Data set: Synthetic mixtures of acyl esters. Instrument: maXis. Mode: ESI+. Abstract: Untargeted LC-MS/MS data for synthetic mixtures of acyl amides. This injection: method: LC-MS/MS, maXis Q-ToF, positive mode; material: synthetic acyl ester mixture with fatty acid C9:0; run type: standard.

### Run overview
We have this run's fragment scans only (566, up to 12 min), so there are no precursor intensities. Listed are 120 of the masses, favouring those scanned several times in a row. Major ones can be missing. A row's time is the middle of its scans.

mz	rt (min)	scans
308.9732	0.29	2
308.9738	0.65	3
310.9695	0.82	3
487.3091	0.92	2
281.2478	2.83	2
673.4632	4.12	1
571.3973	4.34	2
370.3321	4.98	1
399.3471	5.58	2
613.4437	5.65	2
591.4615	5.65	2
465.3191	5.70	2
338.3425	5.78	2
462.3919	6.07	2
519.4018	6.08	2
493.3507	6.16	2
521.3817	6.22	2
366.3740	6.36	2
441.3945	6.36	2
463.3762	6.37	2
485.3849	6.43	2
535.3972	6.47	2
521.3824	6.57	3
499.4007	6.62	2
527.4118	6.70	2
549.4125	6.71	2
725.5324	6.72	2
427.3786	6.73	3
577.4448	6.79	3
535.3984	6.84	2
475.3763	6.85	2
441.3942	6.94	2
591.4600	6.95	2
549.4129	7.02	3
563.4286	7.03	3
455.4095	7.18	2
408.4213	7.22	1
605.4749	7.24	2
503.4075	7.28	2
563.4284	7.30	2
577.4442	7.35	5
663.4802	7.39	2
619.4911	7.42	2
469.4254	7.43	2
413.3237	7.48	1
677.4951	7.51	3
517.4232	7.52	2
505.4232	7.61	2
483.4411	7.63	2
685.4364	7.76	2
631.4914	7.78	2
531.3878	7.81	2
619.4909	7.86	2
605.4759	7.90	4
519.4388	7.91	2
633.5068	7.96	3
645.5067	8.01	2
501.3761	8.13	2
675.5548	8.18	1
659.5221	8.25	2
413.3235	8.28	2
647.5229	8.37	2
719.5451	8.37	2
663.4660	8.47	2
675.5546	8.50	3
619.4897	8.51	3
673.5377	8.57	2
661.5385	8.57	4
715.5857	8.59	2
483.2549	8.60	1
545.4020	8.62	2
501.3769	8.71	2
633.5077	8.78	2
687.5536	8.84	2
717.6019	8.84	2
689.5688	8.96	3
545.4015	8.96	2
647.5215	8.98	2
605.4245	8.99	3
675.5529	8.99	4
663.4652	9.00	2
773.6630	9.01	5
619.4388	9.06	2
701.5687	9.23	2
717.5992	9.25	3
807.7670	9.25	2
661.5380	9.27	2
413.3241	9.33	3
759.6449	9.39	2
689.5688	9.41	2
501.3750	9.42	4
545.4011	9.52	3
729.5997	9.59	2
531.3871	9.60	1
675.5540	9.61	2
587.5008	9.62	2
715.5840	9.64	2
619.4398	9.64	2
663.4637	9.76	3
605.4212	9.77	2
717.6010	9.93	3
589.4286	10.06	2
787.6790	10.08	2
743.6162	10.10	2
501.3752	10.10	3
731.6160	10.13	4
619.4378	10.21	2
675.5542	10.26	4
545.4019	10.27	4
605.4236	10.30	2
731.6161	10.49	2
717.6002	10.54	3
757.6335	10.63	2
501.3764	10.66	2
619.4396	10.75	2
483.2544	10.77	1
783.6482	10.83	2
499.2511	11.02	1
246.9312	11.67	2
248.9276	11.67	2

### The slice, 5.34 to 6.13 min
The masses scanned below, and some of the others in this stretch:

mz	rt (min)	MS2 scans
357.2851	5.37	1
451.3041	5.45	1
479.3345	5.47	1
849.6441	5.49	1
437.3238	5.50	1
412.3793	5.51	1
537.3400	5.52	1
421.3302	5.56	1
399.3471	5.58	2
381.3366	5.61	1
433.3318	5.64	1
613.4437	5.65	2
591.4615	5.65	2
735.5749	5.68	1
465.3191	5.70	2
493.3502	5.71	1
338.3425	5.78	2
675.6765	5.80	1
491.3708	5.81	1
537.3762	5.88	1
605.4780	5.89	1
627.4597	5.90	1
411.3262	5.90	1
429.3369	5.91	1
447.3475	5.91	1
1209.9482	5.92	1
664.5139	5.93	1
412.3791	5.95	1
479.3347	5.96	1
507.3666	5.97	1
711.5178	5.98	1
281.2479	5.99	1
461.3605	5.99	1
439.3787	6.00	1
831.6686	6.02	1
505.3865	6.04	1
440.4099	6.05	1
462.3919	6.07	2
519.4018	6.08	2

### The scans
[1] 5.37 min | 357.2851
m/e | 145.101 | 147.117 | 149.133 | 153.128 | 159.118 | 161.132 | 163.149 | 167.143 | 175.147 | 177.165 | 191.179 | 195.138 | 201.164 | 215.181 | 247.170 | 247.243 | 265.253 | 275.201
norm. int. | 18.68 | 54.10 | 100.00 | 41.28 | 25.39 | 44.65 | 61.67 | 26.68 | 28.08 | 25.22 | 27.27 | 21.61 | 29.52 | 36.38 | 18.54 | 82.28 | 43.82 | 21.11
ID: Low-mass fragments fit 153.128 C10H17O+, 149.133 C11H17+, 147.117 C11H15+, 145.101 C11H13+.

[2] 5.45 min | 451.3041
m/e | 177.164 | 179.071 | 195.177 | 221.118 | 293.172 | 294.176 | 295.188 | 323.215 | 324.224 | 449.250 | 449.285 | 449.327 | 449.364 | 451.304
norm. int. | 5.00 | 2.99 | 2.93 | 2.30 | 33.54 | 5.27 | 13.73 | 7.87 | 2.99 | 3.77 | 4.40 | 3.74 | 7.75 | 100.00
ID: Tentative composition C24H44NaO6+. Estimated probability 0.74.
Fragment ions:
  451.304 C24H44NaO6+ (precursor)
  295.188 C15H28NaO4+
  293.172 C15H26NaO4+
  221.118 C13H17O3+
  177.164 C13H21+

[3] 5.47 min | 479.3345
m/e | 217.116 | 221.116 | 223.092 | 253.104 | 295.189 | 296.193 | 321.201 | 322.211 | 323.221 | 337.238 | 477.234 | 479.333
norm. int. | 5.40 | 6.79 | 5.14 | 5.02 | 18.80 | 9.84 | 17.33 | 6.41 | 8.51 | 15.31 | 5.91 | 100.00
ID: Tentative composition C26H48NaO6+. Estimated probability 0.61.
Fragment ions:
  479.333 C26H48NaO6+ (precursor)
  337.238 C20H33O4+
  323.221 C19H31O4+
  295.189 C15H28NaO4+
  253.104 C11H18NaO5+
  221.116 C11H18NaO3+

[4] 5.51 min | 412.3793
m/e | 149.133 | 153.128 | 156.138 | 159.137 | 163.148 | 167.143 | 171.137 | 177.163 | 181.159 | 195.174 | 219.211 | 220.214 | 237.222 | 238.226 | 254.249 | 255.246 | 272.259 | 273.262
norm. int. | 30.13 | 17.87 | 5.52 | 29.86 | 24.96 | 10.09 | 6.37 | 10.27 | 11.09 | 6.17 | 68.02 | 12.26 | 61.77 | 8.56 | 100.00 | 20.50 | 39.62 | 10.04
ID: Likely formula C25H49NO3 ([M+H]+, ion C25H50NO3+). Estimated probability 0.97. Likely class: Fatty Acyls.
Possible structures for C25H49NO3 [M+H]+ (probability):
  0.14 CCCCCCCCCCCCCC(CC(N)=O)OC(=O)CCCCCCCC (in silico)
  0.86 not listed
Fragment ions:
  272.259 C16H34NO2+
  254.249 C16H32NO+
  237.222 C16H29O+
  219.211 C16H27+
  195.174 C13H23O+
  181.159 C12H21O+
  177.163 C13H21+
  171.137 C10H19O2+
  167.143 C11H19O+
  163.148 C12H19+
  159.137 C9H19O2+
  156.138 C9H18NO+
  153.128 C10H17O+
  149.133 C11H17+

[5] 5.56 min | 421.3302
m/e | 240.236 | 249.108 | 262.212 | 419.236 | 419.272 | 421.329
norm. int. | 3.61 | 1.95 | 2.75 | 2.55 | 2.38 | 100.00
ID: Composition C24H46NaO4+; not identified further. This ion alone may not settle the call.

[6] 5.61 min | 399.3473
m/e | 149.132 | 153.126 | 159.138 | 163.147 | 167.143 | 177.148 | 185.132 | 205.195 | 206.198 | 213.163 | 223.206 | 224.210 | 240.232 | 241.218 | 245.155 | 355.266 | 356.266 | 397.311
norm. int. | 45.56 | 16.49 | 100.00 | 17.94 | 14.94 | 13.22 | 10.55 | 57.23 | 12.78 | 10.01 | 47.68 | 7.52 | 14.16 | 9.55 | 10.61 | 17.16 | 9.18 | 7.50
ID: Likely formula C24H46O4 ([M+H]+, ion C24H47O4+). Estimated probability 0.94. Likely class: Fatty Acyls.
Possible structures for C24H46O4 [M+H]+ (probability):
  0.11 CCCCCCCCCCCCC(CC(=O)O)OC(=O)CCCCCCCC (in silico)
  0.04 15-hydroxy pentadecanoic acid-C9:0, CCCCCCCCC(=O)OCCCCCCCCCCCCCCC(=O)O
  0.03 8-nonanoyloxypentadecanoic acid, CCCCCCCCC(=O)OC(CCCCCCC)CCCCCCC(=O)O
  0.82 not listed
Fragment ions:
  223.206 C15H27O+
  205.195 C15H25+
  185.132 C14H17+
  177.148 C9H21O3+
  167.143 C11H19O+
  159.138 C9H19O2+
  149.132 C11H17+

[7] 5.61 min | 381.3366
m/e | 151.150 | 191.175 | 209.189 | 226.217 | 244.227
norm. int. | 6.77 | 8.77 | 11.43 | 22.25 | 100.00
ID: Composition C24H45O3+; not identified further. This ion alone may not settle the call. Much of the strong signal is not assigned to this ion.

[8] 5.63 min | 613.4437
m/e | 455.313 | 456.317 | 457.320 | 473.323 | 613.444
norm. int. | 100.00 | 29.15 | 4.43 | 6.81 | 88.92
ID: Tentative composition C36H62NaO6+. A better scan would help confirm this. Estimated probability 0.79.
Fragment ions:
  613.444 C36H62NaO6+ (precursor)
  473.323 C27H46NaO5+
  455.313 C27H44NaO4+

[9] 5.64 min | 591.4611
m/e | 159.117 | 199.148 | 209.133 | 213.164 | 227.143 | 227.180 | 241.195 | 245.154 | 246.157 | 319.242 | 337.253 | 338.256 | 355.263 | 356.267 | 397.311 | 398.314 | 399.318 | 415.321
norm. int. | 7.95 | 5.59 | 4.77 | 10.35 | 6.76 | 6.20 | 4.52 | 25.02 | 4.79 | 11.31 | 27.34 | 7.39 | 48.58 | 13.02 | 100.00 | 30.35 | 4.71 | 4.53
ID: Likely formula C36H62O6 ([M+H]+, ion C36H63O6+). Much of the strong signal is not assigned to this ion.

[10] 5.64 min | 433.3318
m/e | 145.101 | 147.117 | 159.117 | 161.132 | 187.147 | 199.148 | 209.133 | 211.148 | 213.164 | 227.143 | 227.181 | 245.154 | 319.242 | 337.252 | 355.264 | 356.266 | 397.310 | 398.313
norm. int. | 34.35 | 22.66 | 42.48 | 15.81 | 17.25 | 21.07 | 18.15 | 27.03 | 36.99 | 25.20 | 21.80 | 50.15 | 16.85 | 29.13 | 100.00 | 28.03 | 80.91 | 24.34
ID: Composition C27H45O4+; not identified further. Estimated probability 0.98. Likely class: Steroids and steroid derivatives.
Possible structures for C27H46O5 [M+H-H2O]+ (probability):
  0.39 CC(C)OC(=O)CCC(C)C1CCC2C3C(O)CC4CC(O)CCC4(C)C3CC(O)C12C
  0.12 CCCOC(=O)CCC(C)C1CCC2C3C(O)CC4CC(O)CCC4(C)C3CC(O)C12C
  0.04 CC(C)OC1CC2CC(O)CCC2(C)C2CC(O)C3(C)C(C(C)CCC(=O)O)CCC3C12
  0.04 CC(C)OC1CCC2(C)C(C1)CC(O)C1C2CC(O)C2(C)C(C(C)CCC(=O)O)CCC12
  0.41 not listed
Fragment ions:
  397.310 C27H41O2+ loss of 2 H2O
  355.264 C24H35O2+
  337.252 C24H33O+
  319.242 C24H31+
  245.154 C16H21O2+
  227.143 C16H19O+
  213.164 C16H21+
  211.148 C16H19+
  209.133 C16H17+
  199.148 C15H19+
  187.147 C14H19+
  161.132 C12H17+
  159.117 C12H15+
  147.117 C11H15+
  145.101 C11H13+

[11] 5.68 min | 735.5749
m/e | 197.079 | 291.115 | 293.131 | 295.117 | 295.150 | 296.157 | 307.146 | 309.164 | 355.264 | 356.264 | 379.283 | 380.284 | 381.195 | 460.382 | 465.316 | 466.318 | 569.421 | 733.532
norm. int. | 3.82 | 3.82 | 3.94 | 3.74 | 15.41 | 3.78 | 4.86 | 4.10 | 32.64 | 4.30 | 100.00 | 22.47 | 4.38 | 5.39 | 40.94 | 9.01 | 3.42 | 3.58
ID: Tentative composition C42H80NaO8+. This ion alone may not settle the call. Estimated probability 0.60.
Fragment ions:
  379.283 C21H40NaO4+
  355.264 C24H35O2+

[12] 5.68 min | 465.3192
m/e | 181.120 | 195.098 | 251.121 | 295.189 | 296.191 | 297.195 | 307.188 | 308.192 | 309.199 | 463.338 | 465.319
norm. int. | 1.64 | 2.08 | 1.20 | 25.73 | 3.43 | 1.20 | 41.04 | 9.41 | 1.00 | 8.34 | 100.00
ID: Likely formula C25H46O6 ([M+Na]+, ion C25H46NaO6+). A better scan would help confirm this. Estimated probability 0.87.
Fragment ions:
  465.319 C25H46NaO6+ (precursor)
  307.188 C16H28NaO4+
  295.189 C15H28NaO4+
  181.120 C9H18NaO2+

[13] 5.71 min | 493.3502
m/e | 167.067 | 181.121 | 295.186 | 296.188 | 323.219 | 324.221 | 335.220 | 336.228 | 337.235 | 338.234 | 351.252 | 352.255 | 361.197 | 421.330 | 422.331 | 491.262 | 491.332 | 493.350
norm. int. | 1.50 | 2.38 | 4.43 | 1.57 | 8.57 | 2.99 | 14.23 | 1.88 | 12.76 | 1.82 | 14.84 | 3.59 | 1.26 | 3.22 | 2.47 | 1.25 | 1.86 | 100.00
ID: Tentative composition C27H50NaO6+. Estimated probability 0.89.
Fragment ions:
  493.350 C27H50NaO6+ (precursor)
  351.252 C21H35O4+
  337.235 C18H34NaO4+
  335.220 C18H32NaO4+
  323.219 C17H32NaO4+
  181.121 C11H17O2+
  167.067 C7H12NaO3+

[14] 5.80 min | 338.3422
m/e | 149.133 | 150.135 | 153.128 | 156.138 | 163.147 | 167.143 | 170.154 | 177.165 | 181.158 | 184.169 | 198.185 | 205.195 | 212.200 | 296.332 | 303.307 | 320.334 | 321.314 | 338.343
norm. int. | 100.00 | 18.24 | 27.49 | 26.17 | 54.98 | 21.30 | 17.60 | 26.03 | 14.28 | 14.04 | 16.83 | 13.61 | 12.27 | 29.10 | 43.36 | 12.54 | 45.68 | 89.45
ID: Likely formula C22H43NO ([M+H]+, ion C22H44NO+). Estimated probability 0.99.
Fragment ions:
  338.343 C22H44NO+ (precursor)
  321.314 C22H41O+ loss of NH3
  296.332 C20H42N+ loss of C2H2O
  212.200 C13H26NO+
  198.185 C12H24NO+
  184.169 C11H22NO+
  181.158 C12H21O+
  177.165 C13H21+
  170.154 C10H20NO+
  167.143 C11H19O+
  163.147 C12H19+
  156.138 C9H18NO+
  153.128 C10H17O+
  149.133 C11H17+

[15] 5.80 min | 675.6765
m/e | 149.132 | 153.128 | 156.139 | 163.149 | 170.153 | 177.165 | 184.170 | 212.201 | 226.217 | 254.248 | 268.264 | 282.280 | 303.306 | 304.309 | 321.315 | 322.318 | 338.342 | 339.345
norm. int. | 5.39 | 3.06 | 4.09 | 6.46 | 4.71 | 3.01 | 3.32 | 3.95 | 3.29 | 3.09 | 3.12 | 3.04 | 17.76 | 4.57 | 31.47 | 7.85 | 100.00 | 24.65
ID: Comes out with scan 14, and together they fit one molecule, C22H43NO, as [M+H]+ there and [2M+H]+ here. The ion is then C44H87N2O2+.
Fragment ions:
  338.342 C22H44NO+
  321.315 C22H41O+
  303.306 C22H39+
  170.153 C10H20NO+
  163.149 C12H19+
  156.139 C9H18NO+
  149.132 C11H17+

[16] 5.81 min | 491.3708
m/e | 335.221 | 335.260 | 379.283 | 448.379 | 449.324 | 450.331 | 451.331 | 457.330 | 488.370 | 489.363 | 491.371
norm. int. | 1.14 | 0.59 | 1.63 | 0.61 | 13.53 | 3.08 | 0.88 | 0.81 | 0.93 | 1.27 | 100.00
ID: Likely formula C28H52O5 ([M+Na]+, ion C28H52NaO5+). Estimated probability 0.77. Likely class: Fatty Acyls. This ion alone may not settle the call.
Fragment ions:
  491.371 C28H52NaO5+ (precursor)
  449.324 C25H46NaO5+ loss of C3H6
  379.283 C21H40NaO4+

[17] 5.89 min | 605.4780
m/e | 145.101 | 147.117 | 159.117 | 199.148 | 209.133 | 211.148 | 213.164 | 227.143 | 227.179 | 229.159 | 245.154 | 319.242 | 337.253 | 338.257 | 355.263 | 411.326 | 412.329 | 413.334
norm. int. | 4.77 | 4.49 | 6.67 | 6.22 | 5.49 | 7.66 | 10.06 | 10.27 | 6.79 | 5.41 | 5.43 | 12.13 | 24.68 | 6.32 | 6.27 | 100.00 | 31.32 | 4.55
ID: Composition C37H65O6+; not identified further. A better scan would help confirm this. Much of the strong signal is not assigned to this ion.

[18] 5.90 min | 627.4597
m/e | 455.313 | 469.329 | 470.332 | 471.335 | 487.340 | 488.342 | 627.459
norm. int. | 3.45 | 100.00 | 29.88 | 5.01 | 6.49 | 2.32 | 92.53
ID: Tentative composition C37H64NaO6+. Estimated probability 0.62.
Fragment ions:
  627.459 C37H64NaO6+ (precursor)
  469.329 C28H46NaO4+

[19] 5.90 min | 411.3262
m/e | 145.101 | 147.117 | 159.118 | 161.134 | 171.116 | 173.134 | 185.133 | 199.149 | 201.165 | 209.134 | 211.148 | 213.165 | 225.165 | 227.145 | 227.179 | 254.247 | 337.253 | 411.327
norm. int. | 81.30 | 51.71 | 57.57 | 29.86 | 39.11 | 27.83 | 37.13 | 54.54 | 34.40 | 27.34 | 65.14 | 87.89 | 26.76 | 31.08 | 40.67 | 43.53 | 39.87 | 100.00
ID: Composition C28H43O2+; not identified further. This ion alone may not settle the call. Estimated probability 0.97.
Fragment ions:
  411.327 C28H43O2+ (precursor)
  337.253 C24H33O+ loss of C4H10O
  227.179 C17H23+
  211.148 C16H19+
  201.165 C15H21+
  199.149 C15H19+
  185.133 C14H17+
  171.116 C13H15+
  159.118 C12H15+
  147.117 C11H15+
  145.101 C11H13+

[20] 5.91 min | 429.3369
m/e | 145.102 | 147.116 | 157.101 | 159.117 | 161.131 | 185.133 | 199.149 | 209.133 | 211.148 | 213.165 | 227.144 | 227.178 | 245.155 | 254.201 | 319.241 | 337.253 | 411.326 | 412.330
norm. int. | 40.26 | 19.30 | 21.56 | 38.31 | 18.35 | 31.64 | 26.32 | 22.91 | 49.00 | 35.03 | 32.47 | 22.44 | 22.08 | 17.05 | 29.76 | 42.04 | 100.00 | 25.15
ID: [M+H-2H2O]+ of C28H48O5; a weak lead is CC(C)COC(=O)CCC(C)C1CCC2C3C(O)CC4CC(O)CCC4(C)C3CC(O)C12C or something close to it. Estimated probability 0.51. Likely class: Steroids and steroid derivatives.
Possible structures for C28H48O5 [M+H-2H2O]+ (probability):
  0.24 CC(C)COC(=O)CCC(C)C1CCC2C3C(O)CC4CC(O)CCC4(C)C3CC(O)C12C
  0.17 CCCCOC(=O)CCC(C)C1CCC2C3C(O)CC4CC(O)CCC4(C)C3CC(O)C12C
  0.16 CC(CCC(=O)OC(C)(C)C)C1CCC2C3C(O)CC4CC(O)CCC4(C)C3CC(O)C12C
  0.13 CCC(C)OC(=O)CCC(C)C1CCC2C3C(O)CC4CC(O)CCC4(C)C3CC(O)C12C
  0.04 CC(CCC(=O)O)C1CCC2C3C(O)CC4CC(O)CC(C(C)(C)C)C4(C)C3CC(O)C12C
  0.26 not listed
Fragment ions:
  411.326 C28H43O2+ loss of H2O
  227.144 C16H19O+
  213.165 C16H21+
  211.148 C16H19+
  209.133 C16H17+
  199.149 C15H19+
  185.133 C14H17+
  159.117 C12H15+
  157.101 C12H13+
  145.102 C11H13+

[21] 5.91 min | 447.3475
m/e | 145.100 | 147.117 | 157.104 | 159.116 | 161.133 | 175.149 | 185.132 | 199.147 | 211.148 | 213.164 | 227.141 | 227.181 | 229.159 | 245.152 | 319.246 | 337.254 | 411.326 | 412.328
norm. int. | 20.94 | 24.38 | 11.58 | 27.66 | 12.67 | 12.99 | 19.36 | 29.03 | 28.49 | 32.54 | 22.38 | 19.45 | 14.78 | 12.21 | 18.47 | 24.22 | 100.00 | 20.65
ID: Appears at about the same time as scan 20, and the two masses fit one molecule, C28H48O5, as [M+H-2H2O]+ there and [M+H-H2O]+ here. [M+H-H2O]+ of C28H48O5; a weak lead is CC(C)COC(=O)CCC(C)C1CCC2C3C(O)CC4CC(O)CCC4(C)C3CC(O)C12C or something close to it. Estimated probability 0.51. Likely class: Steroids and steroid derivatives.
Possible structures for C28H48O5 [M+H-H2O]+ (probability):
  0.05 CC(CCC(=O)OC(C)(C)C)C1CCC2C3C(O)CC4CC(O)CCC4(C)C3CC(O)C12C
  0.05 CC(C)COC(=O)CCC(C)C1CCC2C3C(O)CC4CC(O)CCC4(C)C3CC(O)C12C
  0.90 not listed
Fragment ions:
  411.326 C28H43O2+ loss of 2 H2O
  229.159 C16H21O+
  213.164 C16H21+
  211.148 C16H19+
  185.132 C14H17+
  175.149 C13H19+
  161.133 C12H17+
  159.116 C12H15+
  147.117 C11H15+

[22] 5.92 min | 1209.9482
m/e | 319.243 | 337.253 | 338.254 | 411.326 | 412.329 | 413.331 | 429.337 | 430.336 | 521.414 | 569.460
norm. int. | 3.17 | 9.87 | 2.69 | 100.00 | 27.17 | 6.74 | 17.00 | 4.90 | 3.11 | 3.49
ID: Tentative composition C74H129O12+. This ion alone may not settle the call. Estimated probability 0.72.
Fragment ions:
  429.337 C28H45O3+
  411.326 C28H43O2+
  337.253 C24H33O+

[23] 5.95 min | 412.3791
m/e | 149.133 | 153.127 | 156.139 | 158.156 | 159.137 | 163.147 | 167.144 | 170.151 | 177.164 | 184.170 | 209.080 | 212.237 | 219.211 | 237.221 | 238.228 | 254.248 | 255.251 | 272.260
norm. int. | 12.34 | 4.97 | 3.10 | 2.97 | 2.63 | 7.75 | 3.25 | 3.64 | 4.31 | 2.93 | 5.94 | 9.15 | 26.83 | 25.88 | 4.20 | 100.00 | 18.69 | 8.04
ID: Likely formula C25H49NO3 ([M+H]+, ion C25H50NO3+). Estimated probability 0.98. Likely class: Fatty Acyls.
Possible structures for C25H49NO3 [M+H]+ (probability):
  0.14 CCCCCCCCCCCCCC(CC(N)=O)OC(=O)CCCCCCCC (in silico)
  0.86 not listed
Fragment ions:
  254.248 C16H32NO+
  237.221 C16H29O+
  219.211 C16H27+
  212.237 C14H30N+
  177.164 C13H21+
  153.127 C10H17O+
  149.133 C11H17+

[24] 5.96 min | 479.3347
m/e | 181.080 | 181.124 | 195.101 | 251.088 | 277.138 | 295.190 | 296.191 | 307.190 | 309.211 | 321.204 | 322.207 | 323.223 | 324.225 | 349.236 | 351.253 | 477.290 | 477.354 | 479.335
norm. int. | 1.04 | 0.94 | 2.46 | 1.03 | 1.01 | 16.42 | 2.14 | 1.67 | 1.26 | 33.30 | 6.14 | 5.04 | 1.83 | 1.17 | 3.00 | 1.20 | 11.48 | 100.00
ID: Tentative composition C26H48NaO6+. Estimated probability 0.61.
Fragment ions:
  479.335 C26H48NaO6+ (precursor)
  351.253 C21H35O4+
  321.204 C17H30NaO4+
  295.190 C17H27O4+
  195.101 C11H15O3+

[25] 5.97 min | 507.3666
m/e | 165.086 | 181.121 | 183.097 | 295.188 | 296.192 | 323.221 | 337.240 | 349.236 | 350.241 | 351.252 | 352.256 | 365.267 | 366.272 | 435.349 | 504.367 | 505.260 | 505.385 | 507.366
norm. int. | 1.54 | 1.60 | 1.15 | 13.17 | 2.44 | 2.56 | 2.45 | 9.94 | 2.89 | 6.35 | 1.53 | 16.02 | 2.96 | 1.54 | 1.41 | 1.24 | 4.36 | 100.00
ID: Tentative composition C28H52NaO6+. Estimated probability 0.53.
Fragment ions:
  507.366 C28H52NaO6+ (precursor)
  365.267 C20H38NaO4+
  351.252 C21H35O4+
  323.221 C19H31O4+
  295.188 C15H28NaO4+

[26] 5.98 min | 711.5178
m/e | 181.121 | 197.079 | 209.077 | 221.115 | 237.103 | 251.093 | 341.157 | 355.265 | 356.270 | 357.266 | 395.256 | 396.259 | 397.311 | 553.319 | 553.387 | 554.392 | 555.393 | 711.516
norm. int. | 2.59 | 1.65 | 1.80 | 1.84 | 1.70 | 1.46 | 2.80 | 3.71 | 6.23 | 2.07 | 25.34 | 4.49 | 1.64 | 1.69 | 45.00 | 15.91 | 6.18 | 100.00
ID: Tentative composition C42H72NaO7+. This ion alone may not settle the call. Estimated probability 0.52.
Fragment ions:
  711.516 C42H72NaO7+ (precursor)
  553.387 C33H54NaO5+
  395.256 C24H36NaO3+
  356.270 C24H36O2+•
  341.157 C15H26NaO7+
  221.115 C11H18NaO3+

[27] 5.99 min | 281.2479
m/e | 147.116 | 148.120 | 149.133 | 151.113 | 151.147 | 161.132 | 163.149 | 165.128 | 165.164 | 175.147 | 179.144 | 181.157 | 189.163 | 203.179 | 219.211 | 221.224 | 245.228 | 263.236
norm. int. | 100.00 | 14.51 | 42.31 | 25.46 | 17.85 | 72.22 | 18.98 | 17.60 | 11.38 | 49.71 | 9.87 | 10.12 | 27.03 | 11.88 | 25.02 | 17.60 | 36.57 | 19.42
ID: Likely formula C18H32O2 ([M+H]+, ion C18H33O2+).

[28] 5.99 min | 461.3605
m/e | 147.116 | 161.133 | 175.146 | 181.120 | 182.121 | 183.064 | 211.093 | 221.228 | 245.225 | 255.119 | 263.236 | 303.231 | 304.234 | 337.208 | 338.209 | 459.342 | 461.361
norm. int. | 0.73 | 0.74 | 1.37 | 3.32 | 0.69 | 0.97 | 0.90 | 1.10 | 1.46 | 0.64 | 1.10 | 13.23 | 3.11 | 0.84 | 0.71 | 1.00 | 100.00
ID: Composition C27H50NaO4+; not identified further. This ion alone may not settle the call.

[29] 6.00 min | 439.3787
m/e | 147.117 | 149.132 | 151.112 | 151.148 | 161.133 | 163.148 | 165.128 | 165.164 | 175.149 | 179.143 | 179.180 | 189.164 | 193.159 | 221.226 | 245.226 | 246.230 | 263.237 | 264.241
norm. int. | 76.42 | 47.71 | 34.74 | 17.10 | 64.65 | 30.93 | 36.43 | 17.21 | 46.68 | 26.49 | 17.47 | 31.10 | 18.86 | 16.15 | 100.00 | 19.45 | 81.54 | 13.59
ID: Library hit: Ricinoleic acid-C9:0; C27H50O4; [M+H]+; CCCCCCCCC(=O)OC(CC=CCCCCCCCC(=O)O)CCCCCC. Chain, branch and double-bond positions are not determined.
Fragment ions:
  263.237 C18H31O+
  221.226 C16H29+
  193.159 C13H21O+
  189.164 C14H21+
  179.180 C13H23+
  179.143 C12H19O+
  175.149 C13H19+
  165.164 C12H21+
  165.128 C11H17O+
  163.148 C12H19+
  161.133 C12H17+
  151.148 C11H19+
  151.112 C10H15O+
  149.132 C11H17+
  147.117 C11H15+

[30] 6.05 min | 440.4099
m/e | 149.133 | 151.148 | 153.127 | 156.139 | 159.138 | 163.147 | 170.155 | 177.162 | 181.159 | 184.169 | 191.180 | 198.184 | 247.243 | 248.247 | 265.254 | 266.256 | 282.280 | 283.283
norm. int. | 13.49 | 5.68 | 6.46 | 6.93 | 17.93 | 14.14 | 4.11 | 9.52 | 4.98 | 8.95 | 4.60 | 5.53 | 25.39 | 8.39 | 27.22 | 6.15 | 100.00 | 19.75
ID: Likely formula C27H53NO3 ([M+H]+, ion C27H54NO3+). Estimated probability 0.75.
Fragment ions:
  282.280 C18H36NO+
  198.184 C12H24NO+
  191.180 C14H23+
  184.169 C11H22NO+
  181.159 C12H21O+
  163.147 C12H19+
  159.138 C9H19O2+
  153.127 C10H17O+
  151.148 C11H19+
  149.133 C11H17+

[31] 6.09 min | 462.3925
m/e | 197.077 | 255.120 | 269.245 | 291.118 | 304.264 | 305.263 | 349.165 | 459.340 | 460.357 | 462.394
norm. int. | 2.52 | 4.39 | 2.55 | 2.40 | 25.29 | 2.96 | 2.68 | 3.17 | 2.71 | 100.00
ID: Appears at about the same time as scan 30, and the two masses fit one molecule, C27H53NO3, as [M+H]+ there and [M+Na]+ here. That would make the ion C27H53NNaO3+.

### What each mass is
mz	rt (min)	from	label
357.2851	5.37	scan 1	unlabelled
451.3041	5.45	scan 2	tentatively C24H44NaO6+
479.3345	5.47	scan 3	tentatively C26H48NaO6+
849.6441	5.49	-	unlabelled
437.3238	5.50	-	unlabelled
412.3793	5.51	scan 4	probably C25H49NO3 [M+H]+
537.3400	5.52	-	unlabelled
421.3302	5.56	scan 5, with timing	probably [M+Na]+ of the molecule that gives 399.3471 (C24H46O4)
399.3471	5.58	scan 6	probably C24H46O4 [M+H]+
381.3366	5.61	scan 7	probably C24H45O3+ (the spectrum may be mixed)
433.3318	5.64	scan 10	C27H45O4+
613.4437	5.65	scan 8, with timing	probably [M+Na]+ of the molecule that gives 591.4615 (C36H62O6)
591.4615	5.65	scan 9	probably C36H62O6 [M+H]+ (the spectrum may be mixed)
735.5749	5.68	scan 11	tentatively C42H80NaO8+
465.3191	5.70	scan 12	probably C25H46O6 [M+Na]+
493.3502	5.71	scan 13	tentatively C27H50NaO6+
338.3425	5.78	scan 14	probably C22H43NO [M+H]+
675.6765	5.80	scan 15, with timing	probably [2M+H]+ of the molecule that gives 338.3425 (C22H43NO)
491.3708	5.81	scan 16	probably C28H52O5 [M+Na]+
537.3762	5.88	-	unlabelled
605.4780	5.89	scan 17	probably C37H65O6+ (the spectrum may be mixed)
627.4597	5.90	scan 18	tentatively C37H64NaO6+
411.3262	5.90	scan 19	probably C28H43O2+
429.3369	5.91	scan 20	tentatively CC(C)COC(=O)CCC(C)C1CCC2C3C(O)CC4CC(O)CCC4(C)C3CC(O)C12C or an isomer, C28H48O5 [M+H-2H2O]+
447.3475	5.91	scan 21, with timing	probably [M+H-H2O]+ of the molecule that gives 429.3369 (C28H48O5)
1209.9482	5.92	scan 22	tentatively C74H129O12+
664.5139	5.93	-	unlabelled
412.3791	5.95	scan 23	probably C25H49NO3 [M+H]+
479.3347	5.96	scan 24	tentatively C26H48NaO6+
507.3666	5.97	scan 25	tentatively C28H52NaO6+
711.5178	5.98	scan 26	tentatively C42H72NaO7+
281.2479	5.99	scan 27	probably C18H32O2 [M+H]+
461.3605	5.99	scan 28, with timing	probably [M+Na]+ of the molecule that gives 439.3787 (putatively Ricinoleic acid-C9:0 or an isomer)
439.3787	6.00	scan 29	putatively Ricinoleic acid-C9:0 or an isomer, C27H50O4 [M+H]+
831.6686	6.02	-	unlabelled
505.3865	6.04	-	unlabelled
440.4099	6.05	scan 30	probably C27H53NO3 [M+H]+
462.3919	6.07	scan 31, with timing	probably [M+Na]+ of the molecule that gives 440.4099 (C27H53NO3)
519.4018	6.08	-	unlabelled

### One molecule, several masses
- At 5.58 min, 2 masses probably come from one molecule, C24H46O4: 399.3471 [M+H]+ and 421.3302 [M+Na]+.
- At 5.65 min, 2 masses probably come from one molecule, C36H62O6: 591.4615 [M+H]+ and 613.4437 [M+Na]+.
- At 5.78 min, 2 masses probably come from one molecule, C22H43NO: 338.3425 [M+H]+ and 675.6765 [2M+H]+.
- At 5.91 min, 2 masses probably come from one molecule, tentatively CC(C)COC(=O)CCC(C)C1CCC2C3C(O)CC4CC(O)CCC4(C)C3CC(O)C12C or an isomer (C28H48O5): 429.3369 [M+H-2H2O]+ and 447.3475 [M+H-H2O]+.
- At 6.00 min, 2 masses probably come from one molecule, putatively Ricinoleic acid-C9:0 or an isomer (C27H50O4): 439.3787 [M+H]+ and 461.3605 [M+Na]+.
- At 6.05 min, 2 masses probably come from one molecule, C27H53NO3: 440.4099 [M+H]+ and 462.3919 [M+Na]+.